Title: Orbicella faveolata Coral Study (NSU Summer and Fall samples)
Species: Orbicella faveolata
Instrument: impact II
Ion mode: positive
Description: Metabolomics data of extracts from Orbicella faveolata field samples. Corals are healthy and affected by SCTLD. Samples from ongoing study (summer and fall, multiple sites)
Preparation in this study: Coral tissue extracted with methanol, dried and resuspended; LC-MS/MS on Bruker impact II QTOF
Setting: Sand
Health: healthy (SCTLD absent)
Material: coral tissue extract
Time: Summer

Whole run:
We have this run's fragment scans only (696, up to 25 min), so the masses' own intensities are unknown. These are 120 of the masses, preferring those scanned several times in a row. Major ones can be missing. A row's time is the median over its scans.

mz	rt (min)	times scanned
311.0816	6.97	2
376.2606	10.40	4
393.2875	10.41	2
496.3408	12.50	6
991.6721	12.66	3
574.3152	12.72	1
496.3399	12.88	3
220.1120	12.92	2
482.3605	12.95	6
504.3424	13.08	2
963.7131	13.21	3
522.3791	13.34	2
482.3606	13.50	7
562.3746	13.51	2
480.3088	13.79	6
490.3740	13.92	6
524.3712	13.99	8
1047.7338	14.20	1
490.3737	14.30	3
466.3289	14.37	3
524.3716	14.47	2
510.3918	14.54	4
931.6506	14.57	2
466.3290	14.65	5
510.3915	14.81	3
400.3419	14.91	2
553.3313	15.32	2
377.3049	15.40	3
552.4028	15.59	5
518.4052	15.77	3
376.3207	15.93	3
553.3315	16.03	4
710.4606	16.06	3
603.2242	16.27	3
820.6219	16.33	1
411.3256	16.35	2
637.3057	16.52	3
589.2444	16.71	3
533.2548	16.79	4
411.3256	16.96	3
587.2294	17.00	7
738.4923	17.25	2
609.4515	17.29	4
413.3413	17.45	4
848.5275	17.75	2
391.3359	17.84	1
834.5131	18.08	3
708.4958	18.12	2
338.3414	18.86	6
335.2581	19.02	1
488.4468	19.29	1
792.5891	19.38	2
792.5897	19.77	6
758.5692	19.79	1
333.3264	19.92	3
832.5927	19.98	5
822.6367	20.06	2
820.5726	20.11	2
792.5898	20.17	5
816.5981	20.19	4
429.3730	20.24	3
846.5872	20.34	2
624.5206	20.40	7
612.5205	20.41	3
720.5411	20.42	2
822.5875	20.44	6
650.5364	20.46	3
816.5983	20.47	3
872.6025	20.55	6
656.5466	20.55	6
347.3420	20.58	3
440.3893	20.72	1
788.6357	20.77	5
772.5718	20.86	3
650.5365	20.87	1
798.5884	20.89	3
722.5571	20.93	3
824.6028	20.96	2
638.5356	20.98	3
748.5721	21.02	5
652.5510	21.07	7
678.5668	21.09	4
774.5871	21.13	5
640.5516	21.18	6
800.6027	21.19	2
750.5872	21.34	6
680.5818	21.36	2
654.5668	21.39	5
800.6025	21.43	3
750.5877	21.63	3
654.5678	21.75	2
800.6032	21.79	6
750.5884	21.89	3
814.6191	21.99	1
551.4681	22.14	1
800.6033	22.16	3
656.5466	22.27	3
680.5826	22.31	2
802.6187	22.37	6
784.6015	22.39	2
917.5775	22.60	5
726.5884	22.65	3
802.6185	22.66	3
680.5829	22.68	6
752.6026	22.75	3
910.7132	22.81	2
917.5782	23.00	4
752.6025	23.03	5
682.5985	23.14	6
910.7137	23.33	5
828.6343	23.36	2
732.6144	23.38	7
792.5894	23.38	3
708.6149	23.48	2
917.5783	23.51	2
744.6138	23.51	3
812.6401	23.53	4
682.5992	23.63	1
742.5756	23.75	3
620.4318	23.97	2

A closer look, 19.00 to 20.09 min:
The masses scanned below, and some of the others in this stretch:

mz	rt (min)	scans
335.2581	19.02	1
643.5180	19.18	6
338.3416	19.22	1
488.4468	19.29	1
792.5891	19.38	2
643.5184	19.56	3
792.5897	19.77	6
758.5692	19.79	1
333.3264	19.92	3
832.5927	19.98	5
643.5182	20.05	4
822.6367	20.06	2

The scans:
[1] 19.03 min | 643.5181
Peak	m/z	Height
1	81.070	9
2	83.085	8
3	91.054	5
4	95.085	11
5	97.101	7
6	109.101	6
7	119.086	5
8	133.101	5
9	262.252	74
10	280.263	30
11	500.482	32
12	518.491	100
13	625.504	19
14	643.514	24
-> C36H72N2O5P+; most likely C36H71N2O5P as [M+H]+. No structure assigned.
Peak formulas, by exact mass: 81.070 C6H9+; 83.085 C6H11+; 91.054 C7H7+; 95.085 C7H11+; 97.101 C7H13+; 109.101 C8H13+; 119.086 C9H11+; 133.101 C10H13+; 262.252 C18H32N+; 280.263 C18H34NO+; 500.482 C34H62NO+; 518.491 C34H64NO2+; 625.504 C36H70N2O4P+; 643.514 C36H72N2O5P+ (precursor)
Candidates for C36H71N2O5P [M+H]+, with the chance of each: CCCCCCCCCC=CCCC=CC(O)C(COP(=O)(O)CCN)NC(=O)CCCCCCCCCCCCCCC, p=0.57; something else, p=0.43

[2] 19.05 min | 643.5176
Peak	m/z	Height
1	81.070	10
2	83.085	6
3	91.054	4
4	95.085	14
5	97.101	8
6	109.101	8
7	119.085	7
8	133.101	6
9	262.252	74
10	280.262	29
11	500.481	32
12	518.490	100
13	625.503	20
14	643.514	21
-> C36H72N2O5P+; most likely C36H71N2O5P as [M+H]+. No structure assigned.

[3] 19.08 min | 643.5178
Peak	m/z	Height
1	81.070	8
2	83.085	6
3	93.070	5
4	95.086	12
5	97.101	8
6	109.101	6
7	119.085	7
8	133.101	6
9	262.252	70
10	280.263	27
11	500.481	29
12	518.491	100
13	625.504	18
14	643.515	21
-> C36H72N2O5P+; most likely C36H71N2O5P as [M+H]+. No structure assigned.
Peak formulas, by exact mass: 81.070 C6H9+; 83.085 C6H11+; 93.070 C7H9+; 95.086 C7H11+; 97.101 C7H13+; 109.101 C8H13+; 119.085 C9H11+; 133.101 C10H13+; 262.252 C18H32N+; 280.263 C18H34NO+; 500.481 C34H62NO+; 518.491 C34H64NO2+; 625.504 C36H70N2O4P+; 643.515 C36H72N2O5P+ (precursor)
Candidates for C36H71N2O5P [M+H]+, with the chance of each: CCCCCCCCCC=CCCC=CC(O)C(COP(=O)(O)CCN)NC(=O)CCCCCCCCCCCCCCC, p=0.57; something else, p=0.43

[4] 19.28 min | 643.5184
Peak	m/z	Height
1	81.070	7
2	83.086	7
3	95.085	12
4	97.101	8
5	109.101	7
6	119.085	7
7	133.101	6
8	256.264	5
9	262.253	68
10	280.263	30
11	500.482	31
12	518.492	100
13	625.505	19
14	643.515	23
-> C36H72N2O5P+; most likely C36H71N2O5P as [M+H]+. No structure assigned.
Peak formulas, by exact mass: 81.070 C6H9+; 83.086 C6H11+; 95.085 C7H11+; 97.101 C7H13+; 109.101 C8H13+; 119.085 C9H11+; 133.101 C10H13+; 256.264 C16H34NO+; 262.253 C18H32N+; 280.263 C18H34NO+; 500.482 C34H62NO+; 518.492 C34H64NO2+; 625.505 C36H70N2O4P+; 643.515 C36H72N2O5P+ (precursor)
Candidates for C36H71N2O5P [M+H]+, with the chance of each: CCCCCCCCCC=CCCC=CC(O)C(COP(=O)(O)CCN)NC(=O)CCCCCCCCCCCCCCC, p=0.57; something else, p=0.43

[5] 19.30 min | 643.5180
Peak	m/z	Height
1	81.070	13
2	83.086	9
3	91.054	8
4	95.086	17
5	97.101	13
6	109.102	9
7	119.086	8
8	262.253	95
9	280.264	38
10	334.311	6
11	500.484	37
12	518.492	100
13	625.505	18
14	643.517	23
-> C36H72N2O5P+; most likely C36H71N2O5P as [M+H]+. No structure assigned.
Peak formulas, by exact mass: 81.070 C6H9+; 83.086 C6H11+; 91.054 C7H7+; 95.086 C7H11+; 97.101 C7H13+; 109.102 C8H13+; 119.086 C9H11+; 262.253 C18H32N+; 280.264 C18H34NO+; 334.311 C22H40NO+; 500.484 C34H62NO+; 518.492 C34H64NO2+; 625.505 C36H70N2O4P+; 643.517 C36H72N2O5P+ (precursor)
Candidates for C36H71N2O5P [M+H]+, with the chance of each: CCCCCCCCCC=CCCC=CC(O)C(COP(=O)(O)CCN)NC(=O)CCCCCCCCCCCCCCC, p=0.57; something else, p=0.43

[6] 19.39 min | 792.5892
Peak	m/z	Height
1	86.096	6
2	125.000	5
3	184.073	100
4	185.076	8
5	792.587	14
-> Likely the lipid PC O-38:6 (C46H82NO7P, [M+H]+).
Peak formulas, by exact mass: 86.096 C5H12N+; 125.000 C2H6O4P+; 792.587 C46H83NO7P+ (precursor)

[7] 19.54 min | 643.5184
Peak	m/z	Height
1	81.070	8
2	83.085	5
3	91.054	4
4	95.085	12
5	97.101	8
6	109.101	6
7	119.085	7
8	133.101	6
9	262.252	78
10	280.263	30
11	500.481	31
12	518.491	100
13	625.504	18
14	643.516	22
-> C36H72N2O5P+; most likely C36H71N2O5P as [M+H]+. No structure assigned.
Peak formulas, by exact mass: 81.070 C6H9+; 83.085 C6H11+; 91.054 C7H7+; 95.085 C7H11+; 97.101 C7H13+; 109.101 C8H13+; 119.085 C9H11+; 133.101 C10H13+; 262.252 C18H32N+; 280.263 C18H34NO+; 500.481 C34H62NO+; 518.491 C34H64NO2+; 625.504 C36H70N2O4P+; 643.516 C36H72N2O5P+ (precursor)
Candidates for C36H71N2O5P [M+H]+, with the chance of each: CCCCCCCCCC=CCCC=CC(O)C(COP(=O)(O)CCN)NC(=O)CCCCCCCCCCCCCCC, p=0.57; something else, p=0.43

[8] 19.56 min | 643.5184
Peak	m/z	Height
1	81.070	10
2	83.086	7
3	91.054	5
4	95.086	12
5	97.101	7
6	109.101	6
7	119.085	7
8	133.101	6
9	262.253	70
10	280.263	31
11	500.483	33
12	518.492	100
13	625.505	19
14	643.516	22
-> C36H72N2O5P+; most likely C36H71N2O5P as [M+H]+. No structure assigned.
Peak formulas, by exact mass: 81.070 C6H9+; 83.086 C6H11+; 91.054 C7H7+; 95.086 C7H11+; 97.101 C7H13+; 109.101 C8H13+; 119.085 C9H11+; 133.101 C10H13+; 262.253 C18H32N+; 280.263 C18H34NO+; 500.483 C34H62NO+; 518.492 C34H64NO2+; 625.505 C36H70N2O4P+; 643.516 C36H72N2O5P+ (precursor)
Candidates for C36H71N2O5P [M+H]+, with the chance of each: CCCCCCCCCC=CCCC=CC(O)C(COP(=O)(O)CCN)NC(=O)CCCCCCCCCCCCCCC, p=0.57; something else, p=0.43

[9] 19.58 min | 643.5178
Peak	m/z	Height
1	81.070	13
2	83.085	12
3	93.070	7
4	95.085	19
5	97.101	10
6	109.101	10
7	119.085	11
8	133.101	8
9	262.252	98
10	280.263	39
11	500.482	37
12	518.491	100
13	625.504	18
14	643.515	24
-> C36H72N2O5P+; most likely C36H71N2O5P as [M+H]+. No structure assigned.
Peak formulas, by exact mass: 81.070 C6H9+; 83.085 C6H11+; 93.070 C7H9+; 95.085 C7H11+; 97.101 C7H13+; 109.101 C8H13+; 119.085 C9H11+; 133.101 C10H13+; 262.252 C18H32N+; 280.263 C18H34NO+; 500.482 C34H62NO+; 518.491 C34H64NO2+; 625.504 C36H70N2O4P+; 643.515 C36H72N2O5P+ (precursor)
Candidates for C36H71N2O5P [M+H]+, with the chance of each: CCCCCCCCCC=CCCC=CC(O)C(COP(=O)(O)CCN)NC(=O)CCCCCCCCCCCCCCC, p=0.57; something else, p=0.43

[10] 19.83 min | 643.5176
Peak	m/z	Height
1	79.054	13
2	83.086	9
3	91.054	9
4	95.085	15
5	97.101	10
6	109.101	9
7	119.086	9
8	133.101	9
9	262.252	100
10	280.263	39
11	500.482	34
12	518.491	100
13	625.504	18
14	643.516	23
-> C36H72N2O5P+; most likely C36H71N2O5P as [M+H]+. No structure assigned.
Peak formulas, by exact mass: 79.054 C6H7+; 83.086 C6H11+; 91.054 C7H7+; 95.085 C7H11+; 97.101 C7H13+; 109.101 C8H13+; 119.086 C9H11+; 133.101 C10H13+; 262.252 C18H32N+; 280.263 C18H34NO+; 500.482 C34H62NO+; 518.491 C34H64NO2+; 625.504 C36H70N2O4P+; 643.516 C36H72N2O5P+ (precursor)
Candidates for C36H71N2O5P [M+H]+, with the chance of each: CCCCCCCCCC=CCCC=CC(O)C(COP(=O)(O)CCN)NC(=O)CCCCCCCCCCCCCCC, p=0.57; something else, p=0.43

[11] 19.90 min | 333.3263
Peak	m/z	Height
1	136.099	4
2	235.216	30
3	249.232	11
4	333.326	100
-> Ion formula C22H41N2+; adduct and structure open. A better scan would help confirm this.
Peak formulas, by exact mass: 136.099 C8H12N2+•; 235.216 C15H27N2+; 249.232 C16H29N2+; 333.326 C22H41N2+ (precursor)

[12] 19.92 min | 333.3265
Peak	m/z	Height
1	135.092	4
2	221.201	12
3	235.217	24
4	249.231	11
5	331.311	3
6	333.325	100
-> C22H41N2+; most likely C22H40N2 as [M+H]+. No structure assigned. A better scan would help confirm this.
Peak formulas, by exact mass: 135.092 C8H11N2+; 221.201 C14H25N2+; 235.217 C15H27N2+; 333.325 C22H41N2+ (precursor)
Candidates for C22H40N2 [M+H]+, with the chance of each: 2,3-dimethyl-5,6-dioctylpyrazine, CCCCCCCCc1nc(C)c(C)nc1CCCCCCCC, p=0.15; 2,5-dimethyl-3,6-dioctylpyrazine, CCCCCCCCc1nc(C)c(CCCCCCCC)nc1C, p=0.10; 2,6-dimethyl-3,5-dioctylpyrazine, CCCCCCCCc1nc(CCCCCCCC)c(C)nc1C, p=0.06; 2,5-dimethyl-4,6-dioctylpyrimidine, CCCCCCCCc1nc(C)nc(CCCCCCCC)c1C, p=0.04; something else, p=0.65

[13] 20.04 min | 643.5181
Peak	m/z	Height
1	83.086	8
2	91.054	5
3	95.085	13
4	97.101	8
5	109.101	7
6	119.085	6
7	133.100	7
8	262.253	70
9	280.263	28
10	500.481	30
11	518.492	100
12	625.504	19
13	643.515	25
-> C36H72N2O5P+; most likely C36H71N2O5P as [M+H]+. No structure assigned.
Peak formulas, by exact mass: 83.086 C6H11+; 91.054 C7H7+; 95.085 C7H11+; 97.101 C7H13+; 109.101 C8H13+; 119.085 C9H11+; 133.100 C10H13+; 262.253 C18H32N+; 280.263 C18H34NO+; 500.481 C34H62NO+; 518.492 C34H64NO2+; 625.504 C36H70N2O4P+; 643.515 C36H72N2O5P+ (precursor)
Candidates for C36H71N2O5P [M+H]+, with the chance of each: CCCCCCCCCC=CCCC=CC(O)C(COP(=O)(O)CCN)NC(=O)CCCCCCCCCCCCCCC, p=0.57; something else, p=0.43

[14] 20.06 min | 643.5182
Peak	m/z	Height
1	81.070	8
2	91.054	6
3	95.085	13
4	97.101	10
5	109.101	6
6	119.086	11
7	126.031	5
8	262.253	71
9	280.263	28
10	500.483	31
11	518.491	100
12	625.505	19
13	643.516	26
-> C36H72N2O5P+; most likely C36H71N2O5P as [M+H]+. No structure assigned.
Peak formulas, by exact mass: 81.070 C6H9+; 91.054 C7H7+; 95.085 C7H11+; 97.101 C7H13+; 109.101 C8H13+; 119.086 C9H11+; 126.031 C2H9NO3P+; 262.253 C18H32N+; 280.263 C18H34NO+; 500.483 C34H62NO+; 518.491 C34H64NO2+; 625.505 C36H70N2O4P+; 643.516 C36H72N2O5P+ (precursor)
Candidates for C36H71N2O5P [M+H]+, with the chance of each: CCCCCCCCCC=CCCC=CC(O)C(COP(=O)(O)CCN)NC(=O)CCCCCCCCCCCCCCC, p=0.57; something else, p=0.43

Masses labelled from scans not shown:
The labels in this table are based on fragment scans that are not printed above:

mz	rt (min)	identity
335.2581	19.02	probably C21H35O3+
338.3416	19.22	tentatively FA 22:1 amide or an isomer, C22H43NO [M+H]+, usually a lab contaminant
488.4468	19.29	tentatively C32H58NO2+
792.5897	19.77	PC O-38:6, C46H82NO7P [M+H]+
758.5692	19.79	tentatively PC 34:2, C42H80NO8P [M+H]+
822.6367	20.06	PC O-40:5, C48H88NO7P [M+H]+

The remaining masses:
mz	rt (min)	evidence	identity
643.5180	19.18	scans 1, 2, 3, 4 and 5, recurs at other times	probably C36H71N2O5P [M+H]+ (perhaps background, or a peak's tail)
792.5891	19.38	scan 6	likely PC O-38:6, C46H82NO7P [M+H]+
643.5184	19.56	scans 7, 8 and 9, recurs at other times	probably C36H71N2O5P [M+H]+ (perhaps background, or a peak's tail)
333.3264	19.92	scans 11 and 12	probably C22H40N2 [M+H]+
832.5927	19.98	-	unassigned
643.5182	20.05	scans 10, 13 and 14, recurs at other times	probably C36H71N2O5P [M+H]+ (perhaps background, or a peak's tail)